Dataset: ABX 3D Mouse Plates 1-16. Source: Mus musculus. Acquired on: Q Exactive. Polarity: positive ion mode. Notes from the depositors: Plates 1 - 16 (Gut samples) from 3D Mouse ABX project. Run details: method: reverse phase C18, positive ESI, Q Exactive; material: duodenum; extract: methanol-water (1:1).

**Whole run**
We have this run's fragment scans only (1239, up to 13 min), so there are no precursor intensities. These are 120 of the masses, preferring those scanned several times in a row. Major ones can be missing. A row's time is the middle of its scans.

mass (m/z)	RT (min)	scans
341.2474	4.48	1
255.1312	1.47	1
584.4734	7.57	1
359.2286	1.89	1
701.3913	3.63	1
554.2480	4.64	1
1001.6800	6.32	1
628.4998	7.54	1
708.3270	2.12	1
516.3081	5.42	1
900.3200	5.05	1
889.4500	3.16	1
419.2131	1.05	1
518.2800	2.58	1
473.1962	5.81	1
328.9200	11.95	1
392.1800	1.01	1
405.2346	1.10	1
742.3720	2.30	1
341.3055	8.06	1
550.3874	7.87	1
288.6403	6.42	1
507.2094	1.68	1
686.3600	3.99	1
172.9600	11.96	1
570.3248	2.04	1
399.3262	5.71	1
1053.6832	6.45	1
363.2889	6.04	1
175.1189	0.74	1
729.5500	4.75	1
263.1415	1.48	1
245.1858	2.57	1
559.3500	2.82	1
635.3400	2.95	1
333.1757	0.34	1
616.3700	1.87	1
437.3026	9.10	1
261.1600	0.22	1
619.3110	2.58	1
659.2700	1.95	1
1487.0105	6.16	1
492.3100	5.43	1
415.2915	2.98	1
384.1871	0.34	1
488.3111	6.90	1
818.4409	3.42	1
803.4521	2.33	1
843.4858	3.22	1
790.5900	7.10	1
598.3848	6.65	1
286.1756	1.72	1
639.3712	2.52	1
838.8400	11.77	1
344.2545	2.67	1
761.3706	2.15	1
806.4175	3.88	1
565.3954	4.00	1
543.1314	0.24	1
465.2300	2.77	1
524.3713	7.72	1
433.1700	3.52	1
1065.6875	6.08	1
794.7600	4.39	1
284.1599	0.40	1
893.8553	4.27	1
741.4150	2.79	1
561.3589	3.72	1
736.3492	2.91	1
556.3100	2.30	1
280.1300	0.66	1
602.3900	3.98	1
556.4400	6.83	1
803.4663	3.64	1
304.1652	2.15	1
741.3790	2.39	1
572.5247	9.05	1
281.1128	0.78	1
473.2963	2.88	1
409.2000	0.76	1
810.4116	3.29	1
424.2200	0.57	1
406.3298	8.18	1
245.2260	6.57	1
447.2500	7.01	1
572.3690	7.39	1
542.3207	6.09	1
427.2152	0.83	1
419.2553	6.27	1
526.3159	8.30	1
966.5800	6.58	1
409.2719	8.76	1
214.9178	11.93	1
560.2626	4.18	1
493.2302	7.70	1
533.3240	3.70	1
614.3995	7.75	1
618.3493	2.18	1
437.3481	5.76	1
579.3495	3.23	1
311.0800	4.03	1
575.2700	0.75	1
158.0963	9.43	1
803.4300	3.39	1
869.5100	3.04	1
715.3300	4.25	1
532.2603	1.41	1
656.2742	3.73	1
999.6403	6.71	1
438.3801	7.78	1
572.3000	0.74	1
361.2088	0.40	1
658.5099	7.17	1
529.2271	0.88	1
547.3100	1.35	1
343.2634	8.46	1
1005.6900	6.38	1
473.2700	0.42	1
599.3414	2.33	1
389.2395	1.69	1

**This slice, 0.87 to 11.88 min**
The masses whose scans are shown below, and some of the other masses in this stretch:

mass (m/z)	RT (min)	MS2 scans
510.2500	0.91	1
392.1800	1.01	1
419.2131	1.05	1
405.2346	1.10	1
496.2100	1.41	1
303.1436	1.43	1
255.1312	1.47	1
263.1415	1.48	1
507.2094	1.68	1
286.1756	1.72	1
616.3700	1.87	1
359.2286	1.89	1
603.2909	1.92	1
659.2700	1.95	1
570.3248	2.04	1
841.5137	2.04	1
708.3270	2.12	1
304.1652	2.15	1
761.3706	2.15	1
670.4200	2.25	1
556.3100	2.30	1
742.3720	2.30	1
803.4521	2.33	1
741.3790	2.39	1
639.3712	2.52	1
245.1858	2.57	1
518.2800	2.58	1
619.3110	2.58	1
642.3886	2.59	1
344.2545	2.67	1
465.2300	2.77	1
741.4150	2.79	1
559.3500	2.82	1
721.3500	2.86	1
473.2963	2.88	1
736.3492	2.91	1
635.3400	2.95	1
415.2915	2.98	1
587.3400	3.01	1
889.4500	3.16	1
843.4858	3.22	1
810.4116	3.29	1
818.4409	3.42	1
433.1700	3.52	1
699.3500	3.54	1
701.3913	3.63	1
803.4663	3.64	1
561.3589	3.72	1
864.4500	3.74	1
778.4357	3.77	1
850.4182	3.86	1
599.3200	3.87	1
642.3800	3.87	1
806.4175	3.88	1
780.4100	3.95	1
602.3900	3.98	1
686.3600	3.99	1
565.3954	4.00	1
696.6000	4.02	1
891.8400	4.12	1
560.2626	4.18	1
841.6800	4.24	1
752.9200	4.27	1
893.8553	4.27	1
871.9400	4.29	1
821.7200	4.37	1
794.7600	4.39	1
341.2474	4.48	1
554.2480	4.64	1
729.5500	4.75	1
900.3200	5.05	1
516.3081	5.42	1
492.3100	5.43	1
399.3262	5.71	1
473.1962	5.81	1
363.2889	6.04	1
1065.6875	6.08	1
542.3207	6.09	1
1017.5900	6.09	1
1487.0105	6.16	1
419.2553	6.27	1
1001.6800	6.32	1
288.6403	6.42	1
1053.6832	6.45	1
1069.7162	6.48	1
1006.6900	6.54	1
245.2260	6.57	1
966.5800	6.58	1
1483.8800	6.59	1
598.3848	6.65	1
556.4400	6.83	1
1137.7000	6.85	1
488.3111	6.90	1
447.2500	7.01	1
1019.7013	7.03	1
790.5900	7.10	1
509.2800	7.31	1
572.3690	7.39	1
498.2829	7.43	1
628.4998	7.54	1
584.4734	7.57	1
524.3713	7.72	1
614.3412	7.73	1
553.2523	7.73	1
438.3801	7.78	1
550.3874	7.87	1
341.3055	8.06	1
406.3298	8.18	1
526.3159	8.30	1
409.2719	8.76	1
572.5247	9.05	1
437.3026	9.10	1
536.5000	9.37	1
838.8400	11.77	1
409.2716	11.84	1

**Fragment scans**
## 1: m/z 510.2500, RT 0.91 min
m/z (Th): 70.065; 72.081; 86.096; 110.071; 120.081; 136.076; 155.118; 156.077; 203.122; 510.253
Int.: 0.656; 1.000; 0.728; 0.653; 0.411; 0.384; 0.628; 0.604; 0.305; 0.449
Low-mass fragments fit 156.077 C6H10N3O2+, 155.118 C8H15N2O+, 136.076 C8H10NO+, 120.081 C8H10N+, 110.071 C5H8N3+, 86.096 C5H12N+, 72.081 C4H10N+, 70.065 C4H8N+. Possible markers: 136.076 (tyrosine immonium), 120.081 (phenylalanine immonium), 110.071 (histidine immonium). Tentative formulas, best first: C30H32N5O3+, score 0.08. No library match.

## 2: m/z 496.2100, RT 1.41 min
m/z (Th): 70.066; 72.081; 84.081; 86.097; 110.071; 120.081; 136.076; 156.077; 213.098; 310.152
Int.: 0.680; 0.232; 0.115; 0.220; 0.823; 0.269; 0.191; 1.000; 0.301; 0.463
Low-mass fragments fit 156.077 C6H10N3O2+, 136.076 C8H10NO+, 120.081 C8H10N+, 110.071 C5H8N3+, 86.097 C5H12N+, 84.081 C5H10N+, 72.081 C4H10N+, 70.066 C4H8N+. Possible markers: 136.076 (tyrosine immonium), 120.081 (phenylalanine immonium), 110.071 (histidine immonium). No confident formula. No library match.

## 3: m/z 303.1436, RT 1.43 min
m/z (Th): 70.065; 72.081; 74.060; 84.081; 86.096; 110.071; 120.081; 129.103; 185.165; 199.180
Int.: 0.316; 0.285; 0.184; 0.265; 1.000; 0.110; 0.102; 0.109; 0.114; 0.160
Low-mass fragments fit 120.081 C8H10N+, 110.071 C5H8N3+, 86.096 C5H12N+, 84.081 C5H10N+, 74.060 C3H8NO+, 72.081 C4H10N+, 70.065 C4H8N+. Possible markers: 86.096 (leucine or isoleucine immonium), 84.081 (lysine or pipecolate immonium), 70.065 (proline immonium). No confident formula. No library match.

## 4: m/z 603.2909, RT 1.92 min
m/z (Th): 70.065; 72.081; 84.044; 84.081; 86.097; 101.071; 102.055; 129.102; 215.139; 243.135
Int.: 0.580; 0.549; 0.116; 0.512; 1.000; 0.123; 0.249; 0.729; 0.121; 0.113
Low-mass fragments fit 102.055 C4H8NO2+, 101.071 C4H9N2O+, 86.097 C5H12N+, 84.081 C5H10N+, 84.044 C4H6NO+, 72.081 C4H10N+, 70.065 C4H8N+. Possible markers: 86.097 (leucine or isoleucine immonium), 84.081 (lysine or pipecolate immonium), 70.065 (proline immonium). Tentative formulas, best first: C31H43N2O10+, score 0.29. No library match.

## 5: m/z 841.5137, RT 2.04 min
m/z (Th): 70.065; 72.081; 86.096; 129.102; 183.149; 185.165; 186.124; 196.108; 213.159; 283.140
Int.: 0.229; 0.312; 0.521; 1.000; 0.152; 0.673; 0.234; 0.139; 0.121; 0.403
Ion C38H69N10O11+, likely [M+H]+ of C38H68N10O11; structure open. Estimated probability 0.90.
Annotated peaks:
  196.108: C9H14N3O2+
  186.124: C8H16N3O2+
  185.165: C10H21N2O+
  183.149: C10H19N2O+
  86.096: C5H12N+
  72.081: C4H10N+
  70.065: C4H8N+

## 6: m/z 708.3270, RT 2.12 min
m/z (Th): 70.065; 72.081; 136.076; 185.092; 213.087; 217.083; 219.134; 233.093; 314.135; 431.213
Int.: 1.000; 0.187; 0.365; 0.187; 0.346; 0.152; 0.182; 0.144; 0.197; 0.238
Low-mass fragments fit 136.076 C8H10NO+, 72.081 C4H10N+, 70.065 C4H8N+. Possible markers: 136.076 (tyrosine immonium), 70.065 (proline immonium). Tentative formulas, best first: C41H46N3O8+, score 0.08. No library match.

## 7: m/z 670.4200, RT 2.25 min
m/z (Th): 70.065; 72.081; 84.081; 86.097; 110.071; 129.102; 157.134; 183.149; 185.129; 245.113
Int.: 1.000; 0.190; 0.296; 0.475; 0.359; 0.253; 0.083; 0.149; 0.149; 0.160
Low-mass fragments fit 157.134 C8H17N2O+, 110.071 C5H8N3+, 86.097 C5H12N+, 84.081 C5H10N+, 72.081 C4H10N+, 70.065 C4H8N+. Possible markers: 110.071 (histidine immonium), 86.097 (leucine or isoleucine immonium), 84.081 (lysine or pipecolate immonium). No confident formula. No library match.

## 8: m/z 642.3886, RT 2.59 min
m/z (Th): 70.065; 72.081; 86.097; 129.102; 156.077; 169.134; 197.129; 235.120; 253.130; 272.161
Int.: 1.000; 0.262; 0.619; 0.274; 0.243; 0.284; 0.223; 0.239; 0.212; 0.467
Low-mass fragments fit 169.134 C9H17N2O+, 156.077 C6H10N3O2+, 86.097 C5H12N+, 72.081 C4H10N+, 70.065 C4H8N+. Possible markers: 86.097 (leucine or isoleucine immonium), 70.065 (proline immonium). No confident formula. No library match.

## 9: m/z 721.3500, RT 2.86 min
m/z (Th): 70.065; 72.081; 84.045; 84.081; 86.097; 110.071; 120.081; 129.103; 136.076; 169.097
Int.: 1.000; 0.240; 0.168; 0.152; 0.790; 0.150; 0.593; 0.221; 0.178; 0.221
Low-mass fragments fit 136.076 C8H10NO+, 120.081 C8H10N+, 110.071 C5H8N3+, 86.097 C5H12N+, 84.081 C5H10N+, 84.045 C4H6NO+, 72.081 C4H10N+, 70.065 C4H8N+. Possible markers: 136.076 (tyrosine immonium), 120.081 (phenylalanine immonium), 86.097 (leucine or isoleucine immonium). Tentative formulas, best first: C31H53N4O15+, score 0.09. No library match.

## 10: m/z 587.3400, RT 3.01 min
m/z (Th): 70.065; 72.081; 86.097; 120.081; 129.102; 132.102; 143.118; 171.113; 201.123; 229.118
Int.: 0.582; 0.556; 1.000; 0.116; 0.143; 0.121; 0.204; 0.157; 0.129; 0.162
Ion formula probably C26H47N6O9+. A better scan would help confirm this. Estimated probability 0.75.
Annotated peaks:
  229.118: C10H17N2O4+
  201.123: C9H17N2O3+
  171.113: C8H15N2O2+
  143.118: C7H15N2O+
  132.102: C6H14NO2+
  120.081: C8H10N+
  86.097: C5H12N+
  72.081: C4H10N+
  70.065: C4H8N+

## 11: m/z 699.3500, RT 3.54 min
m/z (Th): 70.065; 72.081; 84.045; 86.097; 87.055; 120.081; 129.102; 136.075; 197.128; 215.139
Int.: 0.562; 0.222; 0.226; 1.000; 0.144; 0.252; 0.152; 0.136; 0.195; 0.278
Low-mass fragments fit 120.081 C8H10N+, 87.055 C3H7N2O+, 86.097 C5H12N+, 84.045 C4H6NO+, 72.081 C4H10N+, 70.065 C4H8N+. Possible markers: 120.081 (phenylalanine immonium), 86.097 (leucine or isoleucine immonium), 84.045 (glutamate or glutamine fragment). No confident formula. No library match.

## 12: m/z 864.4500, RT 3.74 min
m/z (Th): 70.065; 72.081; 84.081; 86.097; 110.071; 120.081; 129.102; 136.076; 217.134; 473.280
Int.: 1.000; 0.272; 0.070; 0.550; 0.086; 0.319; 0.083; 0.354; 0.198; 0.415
Tentatively H-Tyr-Pro-Phe-Val-Glu-Pro-Ile-OH, CCC(C)C(NC(=O)C1CCCN1C(=O)C(CCC(=O)O)NC(=O)C(NC(=O)C(Cc1ccccc1)NC(=O)C1CCCN1C(=O)C(N)Cc1ccc(O)cc1)C(C)C)C(=O)O or a related isomer (C44H61N7O11, [M+H]+). A better scan would help confirm this. Estimated probability 0.59.
Annotated peaks:
  473.280: C30H37N2O3+
  217.134: C13H17N2O+
  136.076: C8H10NO+
  120.081: C8H10N+
  110.071: C5H8N3+
  86.097: C5H12N+
  84.081: C5H10N+
  72.081: C4H10N+
  70.065: C4H8N+

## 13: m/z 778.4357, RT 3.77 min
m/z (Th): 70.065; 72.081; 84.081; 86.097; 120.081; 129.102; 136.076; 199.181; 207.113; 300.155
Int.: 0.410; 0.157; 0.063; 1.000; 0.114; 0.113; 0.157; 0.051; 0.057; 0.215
Low-mass fragments fit 136.076 C8H10NO+, 120.081 C8H10N+, 86.097 C5H12N+, 84.081 C5H10N+, 72.081 C4H10N+, 70.065 C4H8N+. Possible markers: 136.076 (tyrosine immonium), 86.097 (leucine or isoleucine immonium), 70.065 (proline immonium). No confident formula. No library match.

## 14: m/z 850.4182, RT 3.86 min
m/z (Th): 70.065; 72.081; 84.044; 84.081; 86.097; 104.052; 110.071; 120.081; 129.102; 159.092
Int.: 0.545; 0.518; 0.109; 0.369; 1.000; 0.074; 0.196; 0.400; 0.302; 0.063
Low-mass fragments fit 159.092 C10H11N2+, 120.081 C8H10N+, 110.071 C5H8N3+, 86.097 C5H12N+, 84.081 C5H10N+, 84.044 C4H6NO+, 72.081 C4H10N+, 70.065 C4H8N+. Possible markers: 120.081 (phenylalanine immonium), 110.071 (histidine immonium), 86.097 (leucine or isoleucine immonium). No confident formula. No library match.

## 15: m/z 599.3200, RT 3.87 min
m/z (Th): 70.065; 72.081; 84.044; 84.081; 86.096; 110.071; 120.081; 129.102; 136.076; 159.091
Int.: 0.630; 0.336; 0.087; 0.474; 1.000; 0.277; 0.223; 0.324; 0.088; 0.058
Low-mass fragments fit 159.091 C10H11N2+, 136.076 C8H10NO+, 120.081 C8H10N+, 110.071 C5H8N3+, 86.096 C5H12N+, 84.081 C5H10N+, 84.044 C4H6NO+, 72.081 C4H10N+, 70.065 C4H8N+. Possible markers: 120.081 (phenylalanine immonium), 110.071 (histidine immonium), 86.096 (leucine or isoleucine immonium). No confident formula. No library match.

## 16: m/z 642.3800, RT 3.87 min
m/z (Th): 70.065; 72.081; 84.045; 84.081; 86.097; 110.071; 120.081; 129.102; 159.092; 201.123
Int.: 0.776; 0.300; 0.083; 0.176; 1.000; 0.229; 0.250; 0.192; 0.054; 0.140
Low-mass fragments fit 159.092 C10H11N2+, 120.081 C8H10N+, 110.071 C5H8N3+, 86.097 C5H12N+, 84.081 C5H10N+, 84.045 C4H6NO+, 72.081 C4H10N+, 70.065 C4H8N+. Possible markers: 120.081 (phenylalanine immonium), 110.071 (histidine immonium), 86.097 (leucine or isoleucine immonium). No confident formula. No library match.

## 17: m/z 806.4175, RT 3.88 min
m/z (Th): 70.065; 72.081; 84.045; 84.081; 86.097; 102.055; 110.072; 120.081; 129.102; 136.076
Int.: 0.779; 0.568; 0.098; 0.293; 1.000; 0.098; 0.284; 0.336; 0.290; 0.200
Low-mass fragments fit 136.076 C8H10NO+, 120.081 C8H10N+, 110.072 C5H8N3+, 102.055 C4H8NO2+, 86.097 C5H12N+, 84.081 C5H10N+, 84.045 C4H6NO+, 72.081 C4H10N+, 70.065 C4H8N+. Possible markers: 136.076 (tyrosine immonium), 120.081 (phenylalanine immonium), 110.072 (histidine immonium). No confident formula. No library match.

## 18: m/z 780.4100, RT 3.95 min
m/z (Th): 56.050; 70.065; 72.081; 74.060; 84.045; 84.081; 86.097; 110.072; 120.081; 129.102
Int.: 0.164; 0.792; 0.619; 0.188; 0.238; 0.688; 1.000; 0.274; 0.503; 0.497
Low-mass fragments fit 120.081 C8H10N+, 110.072 C5H8N3+, 86.097 C5H12N+, 84.081 C5H10N+, 84.045 C4H6NO+, 74.060 C3H8NO+, 72.081 C4H10N+, 70.065 C4H8N+, 56.050 C3H6N+. Possible markers: 120.081 (phenylalanine immonium), 110.072 (histidine immonium), 86.097 (leucine or isoleucine immonium). No confident formula. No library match.

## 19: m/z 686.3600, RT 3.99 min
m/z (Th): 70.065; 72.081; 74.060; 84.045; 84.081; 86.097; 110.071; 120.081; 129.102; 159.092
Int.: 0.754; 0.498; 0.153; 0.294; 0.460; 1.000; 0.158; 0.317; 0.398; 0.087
Low-mass fragments fit 159.092 C10H11N2+, 120.081 C8H10N+, 110.071 C5H8N3+, 86.097 C5H12N+, 84.081 C5H10N+, 84.045 C4H6NO+, 74.060 C3H8NO+, 72.081 C4H10N+, 70.065 C4H8N+. Possible markers: 120.081 (phenylalanine immonium), 110.071 (histidine immonium), 86.097 (leucine or isoleucine immonium). No confident formula. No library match.

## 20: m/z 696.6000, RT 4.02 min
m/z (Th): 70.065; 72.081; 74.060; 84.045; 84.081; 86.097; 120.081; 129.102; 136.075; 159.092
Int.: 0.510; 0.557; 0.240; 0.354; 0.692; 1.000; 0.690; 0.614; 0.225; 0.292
Low-mass fragments fit 159.092 C10H11N2+, 136.075 C8H10NO+, 120.081 C8H10N+, 86.097 C5H12N+, 84.081 C5H10N+, 84.045 C4H6NO+, 74.060 C3H8NO+, 72.081 C4H10N+, 70.065 C4H8N+. Possible markers: 159.092 (tryptophan immonium), 136.075 (tyrosine immonium), 120.081 (phenylalanine immonium). No confident formula. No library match.

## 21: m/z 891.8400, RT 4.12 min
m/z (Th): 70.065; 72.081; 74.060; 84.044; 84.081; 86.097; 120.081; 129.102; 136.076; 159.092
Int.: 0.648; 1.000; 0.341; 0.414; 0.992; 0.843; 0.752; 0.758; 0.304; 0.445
Low-mass fragments fit 159.092 C10H11N2+, 136.076 C8H10NO+, 120.081 C8H10N+, 86.097 C5H12N+, 84.081 C5H10N+, 84.044 C4H6NO+, 74.060 C3H8NO+, 72.081 C4H10N+, 70.065 C4H8N+. Possible markers: 159.092 (tryptophan immonium), 136.076 (tyrosine immonium), 120.081 (phenylalanine immonium). No confident formula. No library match.

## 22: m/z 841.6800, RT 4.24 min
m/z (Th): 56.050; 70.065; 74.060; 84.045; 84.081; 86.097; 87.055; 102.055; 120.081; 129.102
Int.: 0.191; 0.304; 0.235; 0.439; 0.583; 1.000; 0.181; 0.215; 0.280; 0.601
Low-mass fragments fit 120.081 C8H10N+, 102.055 C4H8NO2+, 87.055 C3H7N2O+, 86.097 C5H12N+, 84.081 C5H10N+, 84.045 C4H6NO+, 74.060 C3H8NO+, 70.065 C4H8N+, 56.050 C3H6N+. Possible markers: 120.081 (phenylalanine immonium), 86.097 (leucine or isoleucine immonium), 84.081 (lysine or pipecolate immonium). No confident formula. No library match.

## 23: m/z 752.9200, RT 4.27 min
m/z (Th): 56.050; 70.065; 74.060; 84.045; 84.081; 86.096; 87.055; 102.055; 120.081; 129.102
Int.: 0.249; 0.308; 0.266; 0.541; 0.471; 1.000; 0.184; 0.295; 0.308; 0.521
Low-mass fragments fit 120.081 C8H10N+, 102.055 C4H8NO2+, 87.055 C3H7N2O+, 86.096 C5H12N+, 84.081 C5H10N+, 84.045 C4H6NO+, 74.060 C3H8NO+, 70.065 C4H8N+, 56.050 C3H6N+. Possible markers: 120.081 (phenylalanine immonium), 86.096 (leucine or isoleucine immonium), 84.081 (lysine or pipecolate immonium). No confident formula. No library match.

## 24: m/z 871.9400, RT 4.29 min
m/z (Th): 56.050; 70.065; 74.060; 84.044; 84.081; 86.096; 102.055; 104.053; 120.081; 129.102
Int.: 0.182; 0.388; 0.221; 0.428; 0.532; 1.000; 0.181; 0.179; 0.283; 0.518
Low-mass fragments fit 120.081 C8H10N+, 102.055 C4H8NO2+, 86.096 C5H12N+, 84.081 C5H10N+, 84.044 C4H6NO+, 74.060 C3H8NO+, 70.065 C4H8N+, 56.050 C3H6N+. Possible markers: 120.081 (phenylalanine immonium), 86.096 (leucine or isoleucine immonium), 84.081 (lysine or pipecolate immonium). No confident formula. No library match.

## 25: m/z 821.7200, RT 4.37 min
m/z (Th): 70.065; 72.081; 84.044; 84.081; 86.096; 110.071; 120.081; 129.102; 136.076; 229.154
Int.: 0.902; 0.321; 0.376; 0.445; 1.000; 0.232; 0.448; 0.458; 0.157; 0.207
Low-mass fragments fit 136.076 C8H10NO+, 120.081 C8H10N+, 110.071 C5H8N3+, 86.096 C5H12N+, 84.081 C5H10N+, 84.044 C4H6NO+, 72.081 C4H10N+, 70.065 C4H8N+. Possible markers: 136.076 (tyrosine immonium), 120.081 (phenylalanine immonium), 110.071 (histidine immonium). No confident formula. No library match.

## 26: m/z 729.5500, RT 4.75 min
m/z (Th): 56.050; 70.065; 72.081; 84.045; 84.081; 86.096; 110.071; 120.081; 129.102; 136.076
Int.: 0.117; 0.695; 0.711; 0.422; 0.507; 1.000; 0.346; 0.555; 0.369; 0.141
Low-mass fragments fit 136.076 C8H10NO+, 120.081 C8H10N+, 110.071 C5H8N3+, 86.096 C5H12N+, 84.081 C5H10N+, 84.045 C4H6NO+, 72.081 C4H10N+, 70.065 C4H8N+, 56.050 C3H6N+. Possible markers: 120.081 (phenylalanine immonium), 110.071 (histidine immonium), 86.096 (leucine or isoleucine immonium). Tentative formulas, best first: C37H73N6O8+, score 0.22. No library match.

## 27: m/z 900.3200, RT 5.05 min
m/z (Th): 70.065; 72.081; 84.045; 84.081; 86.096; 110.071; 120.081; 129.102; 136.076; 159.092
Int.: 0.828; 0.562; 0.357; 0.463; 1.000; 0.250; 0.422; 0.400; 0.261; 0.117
Low-mass fragments fit 159.092 C10H11N2+, 136.076 C8H10NO+, 120.081 C8H10N+, 110.071 C5H8N3+, 86.096 C5H12N+, 84.081 C5H10N+, 84.045 C4H6NO+, 72.081 C4H10N+, 70.065 C4H8N+. Possible markers: 136.076 (tyrosine immonium), 120.081 (phenylalanine immonium), 110.071 (histidine immonium). No confident formula. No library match.

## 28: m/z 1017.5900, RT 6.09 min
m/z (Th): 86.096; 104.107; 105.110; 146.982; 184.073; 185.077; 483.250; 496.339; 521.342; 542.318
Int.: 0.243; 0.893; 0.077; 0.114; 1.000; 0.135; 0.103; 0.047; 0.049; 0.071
Low-mass fragments fit 104.107 C5H14NO+, 86.096 C5H12N+. Possible markers: 104.107 (choline). No confident formula. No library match.

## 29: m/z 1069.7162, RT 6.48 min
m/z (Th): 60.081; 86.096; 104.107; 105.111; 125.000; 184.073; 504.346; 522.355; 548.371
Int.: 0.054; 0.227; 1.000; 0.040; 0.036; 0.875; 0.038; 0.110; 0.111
Likely the lipid LPC 18:0 (C26H54NO7P, [2M+Na]+). Another ion of the same compound would help confirm this. Estimated probability 0.83.
Annotated peaks:
  104.107: C5H14NO+
  86.096: C5H12N+
  60.081: C3H10N+

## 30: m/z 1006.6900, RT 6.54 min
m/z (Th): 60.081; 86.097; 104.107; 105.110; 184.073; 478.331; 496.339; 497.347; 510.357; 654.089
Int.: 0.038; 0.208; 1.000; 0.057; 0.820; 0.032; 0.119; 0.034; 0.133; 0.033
Low-mass fragments fit 104.107 C5H14NO+, 86.097 C5H12N+. Possible markers: 104.107 (choline). No confident formula. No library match.

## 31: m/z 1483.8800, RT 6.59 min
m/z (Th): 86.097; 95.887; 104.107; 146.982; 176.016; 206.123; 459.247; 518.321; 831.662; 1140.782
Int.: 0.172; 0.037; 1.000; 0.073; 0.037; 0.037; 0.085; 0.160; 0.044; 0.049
Low-mass fragments fit 104.107 C5H14NO+, 86.097 C5H12N+. Possible markers: 104.107 (choline), 86.097 (leucine or isoleucine immonium). No confident formula. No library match.

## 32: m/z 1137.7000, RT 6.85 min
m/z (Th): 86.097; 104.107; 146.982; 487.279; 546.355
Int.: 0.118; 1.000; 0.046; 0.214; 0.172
Low-mass fragments fit 104.107 C5H14NO+, 86.097 C5H12N+. Possible markers: 104.107 (choline). No confident formula. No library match.

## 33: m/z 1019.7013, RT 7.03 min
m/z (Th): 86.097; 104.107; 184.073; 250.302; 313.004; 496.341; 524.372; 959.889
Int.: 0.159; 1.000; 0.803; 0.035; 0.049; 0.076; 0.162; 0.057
Ion formula probably C50H105N2O14P2+. Another ion of the same compound would help confirm this. Estimated probability 0.70.
Annotated peaks:
  184.073: C5H15NO4P+
  104.107: C5H14NO+
  86.097: C5H12N+

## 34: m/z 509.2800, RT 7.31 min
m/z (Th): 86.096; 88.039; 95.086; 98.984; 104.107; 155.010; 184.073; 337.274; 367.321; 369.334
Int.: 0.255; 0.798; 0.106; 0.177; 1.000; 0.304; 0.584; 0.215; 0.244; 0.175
Low-mass fragments fit 104.107 C5H14NO+, 95.086 C7H11+, 88.039 C3H6NO2+, 86.096 C5H12N+. Possible markers: 104.107 (choline). No confident formula. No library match.

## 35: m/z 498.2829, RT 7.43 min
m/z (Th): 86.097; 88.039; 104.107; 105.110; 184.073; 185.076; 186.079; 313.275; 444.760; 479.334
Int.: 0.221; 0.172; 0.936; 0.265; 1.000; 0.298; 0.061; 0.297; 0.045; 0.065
A weak lead: LPS 16:0, C22H44NO9P, [M+H]+. Estimated probability 0.70.
Annotated peaks:
  313.275: C19H37O3+
  184.073: C5H15NO4P+
  104.107: C5H14NO+
  88.039: C3H6NO2+
  86.097: C5H12N+

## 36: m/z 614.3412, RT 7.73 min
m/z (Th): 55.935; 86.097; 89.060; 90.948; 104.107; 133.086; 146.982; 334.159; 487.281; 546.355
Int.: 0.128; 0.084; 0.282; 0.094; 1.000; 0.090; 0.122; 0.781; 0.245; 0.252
Low-mass fragments fit 133.086 C6H13O3+, 104.107 C5H14NO+, 89.060 C4H9O2+, 86.097 C5H12N+. Possible markers: 104.107 (choline), 89.060 (polyethylene glycol unit). No confident formula. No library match.

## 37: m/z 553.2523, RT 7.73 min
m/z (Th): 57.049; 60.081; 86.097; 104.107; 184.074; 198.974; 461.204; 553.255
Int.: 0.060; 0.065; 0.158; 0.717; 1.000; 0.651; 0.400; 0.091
Low-mass fragments fit 104.107 C5H14NO+, 86.097 C5H12N+, 60.081 C3H10N+. Possible markers: 104.107 (choline). No confident formula. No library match.

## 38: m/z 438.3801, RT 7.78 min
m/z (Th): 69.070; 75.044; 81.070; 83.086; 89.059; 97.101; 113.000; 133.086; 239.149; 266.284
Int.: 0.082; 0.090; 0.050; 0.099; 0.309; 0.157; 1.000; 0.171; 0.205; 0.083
Ion formula C23H52NO6+; adduct and structure open. Some main peaks are unassigned, so the spectrum may be mixed.

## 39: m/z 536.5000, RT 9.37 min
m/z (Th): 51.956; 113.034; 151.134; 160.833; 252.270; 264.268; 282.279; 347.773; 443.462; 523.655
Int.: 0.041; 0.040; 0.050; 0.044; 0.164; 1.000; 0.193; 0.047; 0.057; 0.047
A weak lead: Cer 34:2;O2, C34H65NO3, [M+H]+. Estimated probability 0.63.
Annotated peaks:
  443.462: C32H59+
  282.279: C18H36NO+
  264.268: C18H34N+
  252.270: C17H34N+

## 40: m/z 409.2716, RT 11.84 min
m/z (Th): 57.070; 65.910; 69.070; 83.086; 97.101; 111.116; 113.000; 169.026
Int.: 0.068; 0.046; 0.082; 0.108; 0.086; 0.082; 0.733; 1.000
Ion C20H42O6P+, likely [M+H]+ of C20H41O6P; structure open. Estimated probability 0.89.
Annotated peaks:
  169.026: C4H10O5P+
  113.000: CH6O4P+
  111.116: C8H15+
  97.101: C7H13+
  83.086: C6H11+
  69.070: C5H9+
  57.070: C4H9+
Possible structures for C20H41O6P [M+H]+ (probability):
  CCCCCCCCCCCCCCCC1OCC(COP(=O)(O)OC)O1 (in silico): 19%
  not listed: 81%

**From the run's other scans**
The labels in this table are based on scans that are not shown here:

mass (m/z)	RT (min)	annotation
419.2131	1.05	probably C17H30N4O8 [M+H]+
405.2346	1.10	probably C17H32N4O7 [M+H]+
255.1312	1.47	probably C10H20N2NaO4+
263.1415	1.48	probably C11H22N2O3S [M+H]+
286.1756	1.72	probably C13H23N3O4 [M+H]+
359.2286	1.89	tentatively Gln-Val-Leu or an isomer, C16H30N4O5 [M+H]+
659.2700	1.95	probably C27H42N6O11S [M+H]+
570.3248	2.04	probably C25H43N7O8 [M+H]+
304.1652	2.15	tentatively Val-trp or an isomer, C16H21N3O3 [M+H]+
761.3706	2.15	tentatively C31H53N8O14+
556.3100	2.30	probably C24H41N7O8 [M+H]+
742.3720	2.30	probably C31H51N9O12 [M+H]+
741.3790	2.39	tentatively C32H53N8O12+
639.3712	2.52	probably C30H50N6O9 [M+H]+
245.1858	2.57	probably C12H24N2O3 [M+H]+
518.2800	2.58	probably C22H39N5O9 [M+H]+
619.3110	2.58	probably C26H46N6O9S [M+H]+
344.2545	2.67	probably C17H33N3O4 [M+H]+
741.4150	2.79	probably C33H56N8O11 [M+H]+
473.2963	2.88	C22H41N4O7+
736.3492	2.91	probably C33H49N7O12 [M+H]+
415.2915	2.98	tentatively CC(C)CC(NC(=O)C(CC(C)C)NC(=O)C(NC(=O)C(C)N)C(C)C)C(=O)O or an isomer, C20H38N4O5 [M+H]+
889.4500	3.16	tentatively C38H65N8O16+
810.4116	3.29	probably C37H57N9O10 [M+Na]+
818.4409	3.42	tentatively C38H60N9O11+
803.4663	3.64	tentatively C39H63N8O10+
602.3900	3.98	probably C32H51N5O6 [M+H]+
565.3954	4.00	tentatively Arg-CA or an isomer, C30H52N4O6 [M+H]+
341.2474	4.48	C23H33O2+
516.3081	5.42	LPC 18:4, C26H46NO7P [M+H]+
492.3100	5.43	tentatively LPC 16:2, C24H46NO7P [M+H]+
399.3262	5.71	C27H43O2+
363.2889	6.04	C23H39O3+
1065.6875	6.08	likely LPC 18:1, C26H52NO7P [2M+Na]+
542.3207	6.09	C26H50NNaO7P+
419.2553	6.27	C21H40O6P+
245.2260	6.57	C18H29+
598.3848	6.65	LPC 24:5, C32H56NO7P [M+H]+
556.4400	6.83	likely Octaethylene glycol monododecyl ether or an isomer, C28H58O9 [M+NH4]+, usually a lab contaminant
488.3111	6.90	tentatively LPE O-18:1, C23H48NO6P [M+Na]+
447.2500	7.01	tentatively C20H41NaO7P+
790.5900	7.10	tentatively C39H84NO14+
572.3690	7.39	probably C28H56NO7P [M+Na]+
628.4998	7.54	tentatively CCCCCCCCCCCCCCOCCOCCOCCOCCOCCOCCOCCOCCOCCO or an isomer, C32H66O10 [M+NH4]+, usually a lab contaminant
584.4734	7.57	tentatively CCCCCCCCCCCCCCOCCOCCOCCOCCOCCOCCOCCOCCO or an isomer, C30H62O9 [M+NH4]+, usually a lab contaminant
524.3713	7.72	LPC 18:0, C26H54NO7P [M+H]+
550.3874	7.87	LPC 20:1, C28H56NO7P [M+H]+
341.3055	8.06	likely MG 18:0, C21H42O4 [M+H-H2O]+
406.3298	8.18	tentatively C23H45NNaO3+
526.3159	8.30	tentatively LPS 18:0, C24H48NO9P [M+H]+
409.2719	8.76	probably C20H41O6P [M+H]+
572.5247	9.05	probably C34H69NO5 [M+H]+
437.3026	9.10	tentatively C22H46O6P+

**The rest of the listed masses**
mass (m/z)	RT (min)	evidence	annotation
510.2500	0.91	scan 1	unknown
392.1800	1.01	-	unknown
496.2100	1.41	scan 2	unknown
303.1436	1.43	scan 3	unknown
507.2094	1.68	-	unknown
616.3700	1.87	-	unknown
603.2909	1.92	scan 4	unknown
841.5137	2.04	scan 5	probably C38H68N10O11 [M+H]+
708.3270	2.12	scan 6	unknown
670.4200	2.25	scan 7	unknown
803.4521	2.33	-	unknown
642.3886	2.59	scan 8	unknown
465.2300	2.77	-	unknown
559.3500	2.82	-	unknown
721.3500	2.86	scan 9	unknown
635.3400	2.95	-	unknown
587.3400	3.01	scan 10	tentatively C26H47N6O9+
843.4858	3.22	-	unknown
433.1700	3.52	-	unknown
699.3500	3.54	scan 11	unknown
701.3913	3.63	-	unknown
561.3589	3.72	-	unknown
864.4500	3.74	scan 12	tentatively H-Tyr-Pro-Phe-Val-Glu-Pro-Ile-OH or an isomer, C44H61N7O11 [M+H]+
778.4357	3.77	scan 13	unknown
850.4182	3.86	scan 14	unknown
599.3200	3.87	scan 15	unknown
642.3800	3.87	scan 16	unknown
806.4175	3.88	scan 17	unknown
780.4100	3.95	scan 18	unknown
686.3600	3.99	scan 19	unknown
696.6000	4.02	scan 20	unknown
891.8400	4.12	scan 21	unknown
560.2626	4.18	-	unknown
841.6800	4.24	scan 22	unknown
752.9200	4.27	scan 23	unknown
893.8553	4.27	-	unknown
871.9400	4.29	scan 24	unknown
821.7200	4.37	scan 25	unknown
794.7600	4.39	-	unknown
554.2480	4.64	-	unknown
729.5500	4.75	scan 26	unknown
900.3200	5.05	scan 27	unknown
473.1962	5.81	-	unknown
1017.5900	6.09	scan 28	unknown
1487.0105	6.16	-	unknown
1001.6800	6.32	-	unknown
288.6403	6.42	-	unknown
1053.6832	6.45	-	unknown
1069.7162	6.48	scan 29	likely LPC 18:0, C26H54NO7P [2M+Na]+
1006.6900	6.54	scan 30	unknown
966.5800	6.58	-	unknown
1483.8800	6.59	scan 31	unknown
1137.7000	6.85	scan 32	unknown
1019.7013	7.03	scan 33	tentatively C50H105N2O14P2+
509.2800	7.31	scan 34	unknown
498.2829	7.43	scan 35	tentatively LPS 16:0, C22H44NO9P [M+H]+
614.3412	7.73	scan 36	unknown
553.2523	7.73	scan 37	unknown
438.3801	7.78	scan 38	probably C23H52NO6+ (the spectrum may be mixed)
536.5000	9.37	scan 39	tentatively Cer 34:2;O2, C34H65NO3 [M+H]+
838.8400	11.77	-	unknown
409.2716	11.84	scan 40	probably C20H41O6P [M+H]+